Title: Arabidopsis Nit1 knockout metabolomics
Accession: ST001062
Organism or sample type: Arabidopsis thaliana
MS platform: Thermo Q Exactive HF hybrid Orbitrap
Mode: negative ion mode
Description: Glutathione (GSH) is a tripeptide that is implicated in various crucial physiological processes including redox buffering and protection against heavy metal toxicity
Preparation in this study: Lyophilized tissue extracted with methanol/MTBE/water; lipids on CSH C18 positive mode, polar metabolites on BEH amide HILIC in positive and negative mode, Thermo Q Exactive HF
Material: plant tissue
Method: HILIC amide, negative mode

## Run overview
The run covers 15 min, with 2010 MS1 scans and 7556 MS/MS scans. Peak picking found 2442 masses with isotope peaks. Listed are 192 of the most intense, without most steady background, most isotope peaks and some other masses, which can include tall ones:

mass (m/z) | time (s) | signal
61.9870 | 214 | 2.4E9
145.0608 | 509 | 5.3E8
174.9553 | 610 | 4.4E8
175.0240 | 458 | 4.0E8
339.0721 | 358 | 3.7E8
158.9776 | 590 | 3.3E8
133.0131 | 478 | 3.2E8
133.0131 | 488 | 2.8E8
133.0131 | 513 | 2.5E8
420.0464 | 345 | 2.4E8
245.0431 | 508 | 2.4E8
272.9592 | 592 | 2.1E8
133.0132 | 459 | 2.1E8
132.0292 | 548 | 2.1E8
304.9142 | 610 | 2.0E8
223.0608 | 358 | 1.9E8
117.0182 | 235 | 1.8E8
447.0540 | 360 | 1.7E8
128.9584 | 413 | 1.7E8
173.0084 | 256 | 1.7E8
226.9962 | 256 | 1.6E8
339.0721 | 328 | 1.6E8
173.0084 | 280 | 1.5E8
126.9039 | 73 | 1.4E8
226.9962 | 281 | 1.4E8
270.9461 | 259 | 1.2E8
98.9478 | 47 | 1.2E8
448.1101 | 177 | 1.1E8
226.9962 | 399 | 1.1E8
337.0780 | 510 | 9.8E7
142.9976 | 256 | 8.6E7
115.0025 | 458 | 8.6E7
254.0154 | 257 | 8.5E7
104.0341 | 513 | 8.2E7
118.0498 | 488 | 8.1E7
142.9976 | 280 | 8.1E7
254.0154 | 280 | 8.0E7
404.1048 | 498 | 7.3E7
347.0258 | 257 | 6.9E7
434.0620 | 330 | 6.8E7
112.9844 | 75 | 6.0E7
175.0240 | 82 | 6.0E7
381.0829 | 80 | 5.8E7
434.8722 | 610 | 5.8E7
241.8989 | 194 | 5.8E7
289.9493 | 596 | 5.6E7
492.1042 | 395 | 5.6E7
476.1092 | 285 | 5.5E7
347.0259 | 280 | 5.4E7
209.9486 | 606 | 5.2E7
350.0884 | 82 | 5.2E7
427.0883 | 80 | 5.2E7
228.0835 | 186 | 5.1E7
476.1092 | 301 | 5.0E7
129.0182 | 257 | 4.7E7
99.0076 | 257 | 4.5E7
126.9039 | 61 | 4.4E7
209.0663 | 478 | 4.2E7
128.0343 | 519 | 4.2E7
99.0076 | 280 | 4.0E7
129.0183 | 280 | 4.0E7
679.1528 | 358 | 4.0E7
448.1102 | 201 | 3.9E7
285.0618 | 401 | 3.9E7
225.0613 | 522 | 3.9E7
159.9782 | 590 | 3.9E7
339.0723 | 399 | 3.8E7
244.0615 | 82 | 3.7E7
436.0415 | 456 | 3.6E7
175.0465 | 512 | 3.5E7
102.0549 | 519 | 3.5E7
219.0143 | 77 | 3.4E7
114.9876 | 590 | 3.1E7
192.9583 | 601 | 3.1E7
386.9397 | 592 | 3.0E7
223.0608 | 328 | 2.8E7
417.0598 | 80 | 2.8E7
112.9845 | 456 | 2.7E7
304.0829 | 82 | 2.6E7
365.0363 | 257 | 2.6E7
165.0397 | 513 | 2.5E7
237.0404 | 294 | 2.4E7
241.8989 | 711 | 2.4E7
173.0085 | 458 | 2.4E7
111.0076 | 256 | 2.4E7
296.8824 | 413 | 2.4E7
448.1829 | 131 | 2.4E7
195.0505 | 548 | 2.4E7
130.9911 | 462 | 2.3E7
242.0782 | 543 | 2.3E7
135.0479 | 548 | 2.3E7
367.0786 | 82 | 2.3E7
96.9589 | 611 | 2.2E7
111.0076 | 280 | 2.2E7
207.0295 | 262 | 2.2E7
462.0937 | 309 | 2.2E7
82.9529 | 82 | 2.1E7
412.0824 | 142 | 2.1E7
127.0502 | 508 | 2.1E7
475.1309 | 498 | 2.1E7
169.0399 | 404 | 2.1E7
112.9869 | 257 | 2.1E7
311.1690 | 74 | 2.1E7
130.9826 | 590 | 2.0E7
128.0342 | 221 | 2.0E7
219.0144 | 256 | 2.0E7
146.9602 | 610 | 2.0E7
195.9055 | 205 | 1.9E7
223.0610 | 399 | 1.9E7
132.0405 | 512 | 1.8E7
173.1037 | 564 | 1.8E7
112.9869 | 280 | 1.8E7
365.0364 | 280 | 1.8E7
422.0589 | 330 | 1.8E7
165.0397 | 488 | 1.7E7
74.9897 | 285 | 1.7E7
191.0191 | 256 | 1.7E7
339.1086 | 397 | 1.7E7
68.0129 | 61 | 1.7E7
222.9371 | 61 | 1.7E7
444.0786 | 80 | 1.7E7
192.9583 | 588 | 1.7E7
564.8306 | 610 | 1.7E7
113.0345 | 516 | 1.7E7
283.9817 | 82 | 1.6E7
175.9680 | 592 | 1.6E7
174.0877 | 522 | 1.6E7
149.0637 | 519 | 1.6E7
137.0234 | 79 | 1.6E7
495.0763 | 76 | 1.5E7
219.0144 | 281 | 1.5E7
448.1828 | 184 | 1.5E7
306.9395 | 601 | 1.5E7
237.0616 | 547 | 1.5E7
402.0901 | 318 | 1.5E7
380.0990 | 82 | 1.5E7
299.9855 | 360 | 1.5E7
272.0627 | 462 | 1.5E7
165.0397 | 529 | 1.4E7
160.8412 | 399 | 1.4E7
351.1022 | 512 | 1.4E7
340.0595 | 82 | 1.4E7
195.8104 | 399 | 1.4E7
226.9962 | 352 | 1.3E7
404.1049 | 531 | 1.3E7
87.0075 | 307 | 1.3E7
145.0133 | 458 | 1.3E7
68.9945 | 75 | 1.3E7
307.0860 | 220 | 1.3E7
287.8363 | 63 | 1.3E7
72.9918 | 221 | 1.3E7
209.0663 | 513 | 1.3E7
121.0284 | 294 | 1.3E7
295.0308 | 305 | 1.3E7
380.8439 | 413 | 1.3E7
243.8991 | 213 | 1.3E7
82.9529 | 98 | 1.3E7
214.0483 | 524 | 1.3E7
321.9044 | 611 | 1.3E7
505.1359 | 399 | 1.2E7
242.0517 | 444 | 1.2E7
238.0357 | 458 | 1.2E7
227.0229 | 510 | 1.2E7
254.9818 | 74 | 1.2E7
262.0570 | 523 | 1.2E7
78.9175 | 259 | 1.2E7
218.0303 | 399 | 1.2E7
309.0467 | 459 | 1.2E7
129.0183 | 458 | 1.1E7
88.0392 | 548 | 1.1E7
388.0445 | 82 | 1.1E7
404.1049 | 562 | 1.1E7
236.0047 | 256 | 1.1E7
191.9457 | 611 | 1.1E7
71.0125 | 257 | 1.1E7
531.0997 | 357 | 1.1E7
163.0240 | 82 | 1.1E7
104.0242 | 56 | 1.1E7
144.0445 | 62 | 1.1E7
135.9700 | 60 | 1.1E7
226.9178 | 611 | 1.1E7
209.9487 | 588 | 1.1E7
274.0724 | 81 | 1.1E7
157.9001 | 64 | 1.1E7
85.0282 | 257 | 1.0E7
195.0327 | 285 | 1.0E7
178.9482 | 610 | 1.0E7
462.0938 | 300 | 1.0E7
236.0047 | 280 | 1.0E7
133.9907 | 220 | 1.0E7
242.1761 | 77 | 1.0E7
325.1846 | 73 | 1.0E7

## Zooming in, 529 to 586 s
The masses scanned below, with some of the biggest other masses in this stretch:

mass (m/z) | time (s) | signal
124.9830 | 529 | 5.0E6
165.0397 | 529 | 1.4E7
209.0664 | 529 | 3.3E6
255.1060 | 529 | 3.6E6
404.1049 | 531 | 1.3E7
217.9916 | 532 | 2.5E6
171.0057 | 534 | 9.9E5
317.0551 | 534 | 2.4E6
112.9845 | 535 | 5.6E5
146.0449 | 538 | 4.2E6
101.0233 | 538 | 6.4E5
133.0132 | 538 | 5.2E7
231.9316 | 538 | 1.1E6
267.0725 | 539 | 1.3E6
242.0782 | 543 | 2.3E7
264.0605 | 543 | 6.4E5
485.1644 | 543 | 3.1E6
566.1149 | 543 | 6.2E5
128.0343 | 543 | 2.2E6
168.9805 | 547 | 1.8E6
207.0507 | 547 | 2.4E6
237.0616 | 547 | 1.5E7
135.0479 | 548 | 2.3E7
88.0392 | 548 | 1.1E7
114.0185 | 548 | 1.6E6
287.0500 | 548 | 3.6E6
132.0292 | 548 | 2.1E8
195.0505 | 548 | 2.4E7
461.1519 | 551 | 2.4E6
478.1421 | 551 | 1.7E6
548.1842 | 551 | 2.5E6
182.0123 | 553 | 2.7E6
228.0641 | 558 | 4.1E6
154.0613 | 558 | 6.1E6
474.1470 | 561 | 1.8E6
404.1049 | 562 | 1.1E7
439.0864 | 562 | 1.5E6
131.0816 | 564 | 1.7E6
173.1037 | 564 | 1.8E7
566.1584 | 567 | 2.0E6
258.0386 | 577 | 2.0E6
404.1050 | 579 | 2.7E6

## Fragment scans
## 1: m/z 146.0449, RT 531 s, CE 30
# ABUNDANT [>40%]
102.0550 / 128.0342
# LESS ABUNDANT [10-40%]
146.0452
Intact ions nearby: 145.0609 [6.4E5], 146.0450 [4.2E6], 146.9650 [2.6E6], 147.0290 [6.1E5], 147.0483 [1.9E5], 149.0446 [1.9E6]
Assigned ions: 128.0342 C5H6NO3-, 102.0550 C4H8NO2-. Likely formula C5H9NO4 ([M-H]-, ion C5H8NO4-). Confidence 0.98.
Structure candidates for C5H9NO4 [M-H]-, most likely first: glutamic acid, NC(CCC(=O)O)C(=O)O, p=0.38 | threo-beta-Methylaspartic acid, CC(C(=O)O)C(N)C(=O)O, p=0.13 | 3-Aminopentanedioic acid, NC(CC(=O)O)CC(=O)O, p=0.08 | none of these, p=0.41

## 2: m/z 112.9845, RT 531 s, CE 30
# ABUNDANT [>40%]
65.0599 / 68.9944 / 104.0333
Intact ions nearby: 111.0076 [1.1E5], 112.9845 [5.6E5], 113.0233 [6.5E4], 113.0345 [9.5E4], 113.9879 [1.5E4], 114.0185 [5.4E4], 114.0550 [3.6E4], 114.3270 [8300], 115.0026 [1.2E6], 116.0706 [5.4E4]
Losses from the precursor: CO2 to 68.9944. Likely Trifluoroacetic acid, O=C(O)C(F)(F)F (C2HF3O2, [M-H]-).

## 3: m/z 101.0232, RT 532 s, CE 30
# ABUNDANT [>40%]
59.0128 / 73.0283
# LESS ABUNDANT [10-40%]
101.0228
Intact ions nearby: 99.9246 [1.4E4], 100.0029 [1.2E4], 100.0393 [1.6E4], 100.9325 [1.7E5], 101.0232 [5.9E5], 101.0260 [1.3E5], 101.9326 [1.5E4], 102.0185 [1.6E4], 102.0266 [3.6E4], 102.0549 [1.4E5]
Assigned ions: 73.0283 C3H5O2-, 59.0128 C2H3O2-. The ion is C4H5O3-. Confidence 0.91.

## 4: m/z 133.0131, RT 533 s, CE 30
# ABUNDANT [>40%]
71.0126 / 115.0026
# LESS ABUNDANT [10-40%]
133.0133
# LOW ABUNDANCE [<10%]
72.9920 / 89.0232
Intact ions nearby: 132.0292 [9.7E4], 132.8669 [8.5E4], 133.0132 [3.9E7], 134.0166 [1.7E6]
The precursor loses H2O (water) to 115.0026, C2H4O2 (acetic acid) to 72.9920. Malic acid, C4H6O5, [M-H]-, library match (level 2). SMILES O=C(O)CC(O)C(=O)O. Compound class: Organic acids and derivatives > Hydroxy acids and derivatives.

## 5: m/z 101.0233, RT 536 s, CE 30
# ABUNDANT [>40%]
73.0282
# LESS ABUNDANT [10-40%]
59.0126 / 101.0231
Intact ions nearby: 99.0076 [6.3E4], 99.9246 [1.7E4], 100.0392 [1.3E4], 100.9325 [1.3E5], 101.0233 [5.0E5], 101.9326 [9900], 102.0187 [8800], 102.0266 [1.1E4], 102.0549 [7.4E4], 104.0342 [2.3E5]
Fragment formulas: 73.0282 C3H5O2-, 59.0126 C2H3O2-. The ion is C4H5O3-. May be an in-source fragment. Confidence 0.91.

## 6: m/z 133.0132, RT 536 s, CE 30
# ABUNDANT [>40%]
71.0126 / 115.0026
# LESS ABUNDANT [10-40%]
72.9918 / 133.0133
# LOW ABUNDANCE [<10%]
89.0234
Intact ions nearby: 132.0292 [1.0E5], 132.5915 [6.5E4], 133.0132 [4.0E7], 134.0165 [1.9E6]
Assigned product ions: 115.0026 C4H3O4-, 72.9918 C2HO3-, 71.0126 C3H3O2-. The ion is C4H5O5-. Confidence 0.92.

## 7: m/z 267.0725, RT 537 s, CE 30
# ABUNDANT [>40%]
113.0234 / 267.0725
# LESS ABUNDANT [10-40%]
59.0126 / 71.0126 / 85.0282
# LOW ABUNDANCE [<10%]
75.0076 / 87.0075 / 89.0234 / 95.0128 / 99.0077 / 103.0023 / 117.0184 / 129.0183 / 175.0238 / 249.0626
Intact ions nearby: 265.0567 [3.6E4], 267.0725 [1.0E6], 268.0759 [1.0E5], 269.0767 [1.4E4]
Fragments: 113.0234 C5H5O3-, 85.0282 C4H5O2-, 71.0126 C3H3O2-. Likely formula C9H16O9 ([M-H]-, ion C9H15O9-). Confidence 0.99.
Structure candidates for C9H16O9 [M-H]-, most likely first: O=C(O)C1OC(OCC(O)CO)C(O)C(O)C1O (in silico), p=0.06 | O=C(O)C1OC(C(O)C(O)CO)C(O)C(O)C1O, p=0.05 | O=C(O)C1OC(OC(CO)CO)C(O)C(O)C1O (in silico), p=0.04 | none of these, p=0.85

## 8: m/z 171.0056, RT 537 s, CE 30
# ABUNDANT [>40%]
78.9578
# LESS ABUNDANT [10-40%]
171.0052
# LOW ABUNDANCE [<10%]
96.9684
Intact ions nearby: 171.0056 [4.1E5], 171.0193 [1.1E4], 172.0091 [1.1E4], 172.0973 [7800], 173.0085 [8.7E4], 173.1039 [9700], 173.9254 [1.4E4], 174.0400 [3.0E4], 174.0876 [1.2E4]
Assigned ions: 96.9684 H2O4P-, 78.9578 O3P-. [M-H]- of C3H9O6P; best candidate, uncertain: Glycerol 3-phosphate, O=P(O)(O)OCC(O)CO. Confidence 0.53.
Structure candidates for C3H9O6P [M-H]-, most likely first: Glycerol 3-phosphate, O=P(O)(O)OCC(O)CO, p=0.53 | Glycerol 2-phosphate, O=P(O)(O)OC(CO)CO, p=0.23 | none of these, p=0.24

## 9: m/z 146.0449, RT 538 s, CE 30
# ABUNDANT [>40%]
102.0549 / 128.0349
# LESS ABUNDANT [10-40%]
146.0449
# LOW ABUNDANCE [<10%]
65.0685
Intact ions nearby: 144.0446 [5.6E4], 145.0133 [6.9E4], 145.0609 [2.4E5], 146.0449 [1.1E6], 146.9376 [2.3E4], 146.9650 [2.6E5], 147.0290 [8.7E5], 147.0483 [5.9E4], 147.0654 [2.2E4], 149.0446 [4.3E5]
Fragments: 128.0349 C5H6NO3-, 102.0549 C4H8NO2-. Likely formula C5H9NO4 ([M-H]-, ion C5H8NO4-). Confidence 0.97.
Structure candidates for C5H9NO4 [M-H]-, most likely first: glutamic acid, NC(CCC(=O)O)C(=O)O, p=0.44 | threo-beta-Methylaspartic acid, CC(C(=O)O)C(N)C(=O)O, p=0.09 | 3-Aminopentanedioic acid, NC(CC(=O)O)CC(=O)O, p=0.07 | none of these, p=0.40

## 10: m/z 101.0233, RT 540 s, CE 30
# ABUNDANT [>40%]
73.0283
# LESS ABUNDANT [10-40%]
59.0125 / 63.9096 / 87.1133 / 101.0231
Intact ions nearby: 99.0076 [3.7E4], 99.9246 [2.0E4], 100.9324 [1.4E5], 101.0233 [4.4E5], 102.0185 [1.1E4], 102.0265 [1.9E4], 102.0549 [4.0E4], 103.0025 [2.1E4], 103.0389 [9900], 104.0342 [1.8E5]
Losses from the precursor: CO to 73.0283, C2H2O to 59.0125. Assigned ions: 73.0283 C3H5O2-, 59.0125 C2H3O2-. Best ion formula, uncertain: C4H5O3-. May be an in-source fragment. Confidence 0.89.

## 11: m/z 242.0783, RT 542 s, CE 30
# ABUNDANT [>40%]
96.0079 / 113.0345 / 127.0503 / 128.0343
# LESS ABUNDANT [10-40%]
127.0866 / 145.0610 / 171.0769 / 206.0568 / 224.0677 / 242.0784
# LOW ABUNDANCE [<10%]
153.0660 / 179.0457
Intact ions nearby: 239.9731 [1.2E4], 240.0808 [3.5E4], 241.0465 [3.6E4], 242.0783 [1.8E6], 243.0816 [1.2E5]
Losses from the precursor: 2 H2O to 206.0568, C5H7NO3 to 113.0345. Assigned ions: 128.0343 C5H6NO3-, 127.0503 C5H7N2O2-, 113.0345 C4H5N2O2-, 96.0079 C4H2NO2-. Likely gamma-Glutamyl-beta-cyanoalanine, N#CCC(NC(=O)CCC(N)C(=O)O)C(=O)O (C9H13N3O5, [M-H]-). Confidence 0.81. Likely class: Carboxylic acids and derivatives.
Structure candidates for C9H13N3O5 [M-H]-, most likely first: gamma-Glutamyl-beta-cyanoalanine, N#CCC(NC(=O)CCC(N)C(=O)O)C(=O)O, p=0.81 | none of these, p=0.19

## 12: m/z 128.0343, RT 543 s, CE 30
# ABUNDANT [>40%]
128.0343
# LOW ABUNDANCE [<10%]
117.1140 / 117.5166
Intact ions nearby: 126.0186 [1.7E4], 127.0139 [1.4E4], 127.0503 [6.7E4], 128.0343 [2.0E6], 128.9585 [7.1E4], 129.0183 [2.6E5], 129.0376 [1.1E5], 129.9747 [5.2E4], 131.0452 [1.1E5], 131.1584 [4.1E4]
Best ion formula, uncertain: C5H6NO3-. This scan alone may not settle the call.

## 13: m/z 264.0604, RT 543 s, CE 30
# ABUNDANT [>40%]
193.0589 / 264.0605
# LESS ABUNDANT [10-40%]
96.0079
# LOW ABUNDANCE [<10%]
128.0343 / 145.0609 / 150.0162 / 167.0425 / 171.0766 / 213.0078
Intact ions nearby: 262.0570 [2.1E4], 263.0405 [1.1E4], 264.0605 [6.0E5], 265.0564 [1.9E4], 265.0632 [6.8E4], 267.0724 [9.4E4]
Elutes with scan 11, and the two masses fit one molecule, C9H13N3O5, as [M-H]- there and [M+Na-2H]- here. Likely gamma-Glutamyl-beta-cyanoalanine, N#CCC(NC(=O)CCC(N)C(=O)O)C(=O)O (C9H13N3O5, [M+Na-2H]-). Confidence 0.76. Likely class: Carboxylic acids and derivatives. This ion alone may not settle the call.

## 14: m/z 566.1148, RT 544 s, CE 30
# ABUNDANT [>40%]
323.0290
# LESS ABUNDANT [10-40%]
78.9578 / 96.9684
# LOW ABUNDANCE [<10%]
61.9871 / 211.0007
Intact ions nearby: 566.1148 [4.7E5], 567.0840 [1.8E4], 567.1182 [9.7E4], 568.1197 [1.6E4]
Candidate ion formulas, none certain: C16H30N3O15P2-, score 0.28.

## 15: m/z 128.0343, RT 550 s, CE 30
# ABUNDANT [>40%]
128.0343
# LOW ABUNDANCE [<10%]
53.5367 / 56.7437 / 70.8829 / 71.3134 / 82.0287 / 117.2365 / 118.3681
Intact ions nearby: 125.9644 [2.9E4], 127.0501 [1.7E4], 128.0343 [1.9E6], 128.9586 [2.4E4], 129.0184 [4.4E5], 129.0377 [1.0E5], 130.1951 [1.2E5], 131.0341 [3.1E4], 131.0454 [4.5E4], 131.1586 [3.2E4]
Losses from the precursor: CH2O2 to 82.0287. The ion is C5H6NO3-.

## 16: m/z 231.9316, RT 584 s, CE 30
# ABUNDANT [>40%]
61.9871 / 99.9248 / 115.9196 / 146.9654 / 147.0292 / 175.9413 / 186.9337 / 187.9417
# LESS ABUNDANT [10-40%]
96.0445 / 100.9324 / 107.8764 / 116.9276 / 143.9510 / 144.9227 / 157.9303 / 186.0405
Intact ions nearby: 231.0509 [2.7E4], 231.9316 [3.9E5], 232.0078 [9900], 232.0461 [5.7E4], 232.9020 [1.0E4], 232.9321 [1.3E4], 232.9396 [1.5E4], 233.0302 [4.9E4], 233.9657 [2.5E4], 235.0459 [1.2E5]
Likely inorganic or metal-containing ion. Confidence 0.80.

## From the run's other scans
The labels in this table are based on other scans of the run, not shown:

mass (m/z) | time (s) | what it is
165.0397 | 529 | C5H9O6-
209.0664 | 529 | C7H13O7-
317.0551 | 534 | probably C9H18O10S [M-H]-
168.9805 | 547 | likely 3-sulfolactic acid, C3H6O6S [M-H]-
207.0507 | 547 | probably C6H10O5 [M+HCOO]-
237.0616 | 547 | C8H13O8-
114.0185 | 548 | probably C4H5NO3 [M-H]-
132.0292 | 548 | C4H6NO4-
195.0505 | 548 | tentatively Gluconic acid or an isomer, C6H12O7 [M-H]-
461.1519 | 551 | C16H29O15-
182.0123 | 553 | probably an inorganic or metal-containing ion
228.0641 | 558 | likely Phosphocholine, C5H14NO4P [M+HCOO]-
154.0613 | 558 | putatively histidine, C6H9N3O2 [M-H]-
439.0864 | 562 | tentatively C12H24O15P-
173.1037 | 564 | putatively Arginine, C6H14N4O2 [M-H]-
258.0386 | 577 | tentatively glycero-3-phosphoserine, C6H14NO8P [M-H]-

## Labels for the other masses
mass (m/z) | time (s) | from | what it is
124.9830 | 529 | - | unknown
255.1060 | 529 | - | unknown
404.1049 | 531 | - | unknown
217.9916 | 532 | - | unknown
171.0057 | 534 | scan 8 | tentatively Glycerol 3-phosphate, C3H9O6P [M-H]-
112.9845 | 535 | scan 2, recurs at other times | likely Trifluoroacetic acid, C2HF3O2 [M-H]-, usually a lab contaminant (perhaps background, or a peak's tail)
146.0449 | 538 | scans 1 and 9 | probably C5H9NO4 [M-H]-
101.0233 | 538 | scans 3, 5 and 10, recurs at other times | C4H5O3- (perhaps background, or a peak's tail)
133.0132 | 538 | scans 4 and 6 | putatively Malic acid, C4H6O5 [M-H]-
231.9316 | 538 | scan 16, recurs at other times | probably an inorganic or metal-containing ion (perhaps background, or a peak's tail)
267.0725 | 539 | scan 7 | probably C9H16O9 [M-H]-
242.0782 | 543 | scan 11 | likely gamma-Glutamyl-beta-cyanoalanine, C9H13N3O5 [M-H]-
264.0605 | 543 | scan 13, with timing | probably [M+Na-2H]- of the molecule that gives 242.0782 (likely gamma-Glutamyl-beta-cyanoalanine)
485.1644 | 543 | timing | probably [2M-H]- of the molecule that gives 242.0782 (likely gamma-Glutamyl-beta-cyanoalanine)
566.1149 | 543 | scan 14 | unknown
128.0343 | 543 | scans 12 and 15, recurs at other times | tentatively C5H6NO3- (perhaps background, or a peak's tail)
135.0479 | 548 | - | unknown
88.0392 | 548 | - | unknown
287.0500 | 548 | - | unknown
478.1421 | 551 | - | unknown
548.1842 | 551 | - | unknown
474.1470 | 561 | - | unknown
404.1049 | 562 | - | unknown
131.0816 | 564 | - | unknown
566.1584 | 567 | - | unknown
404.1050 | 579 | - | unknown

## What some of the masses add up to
- At 543 s, 3 masses probably come from one molecule, likely gamma-Glutamyl-beta-cyanoalanine (C9H13N3O5): 242.0782 [M-H]-, 264.0605 [M+Na-2H]- and 485.1644 [2M-H]-.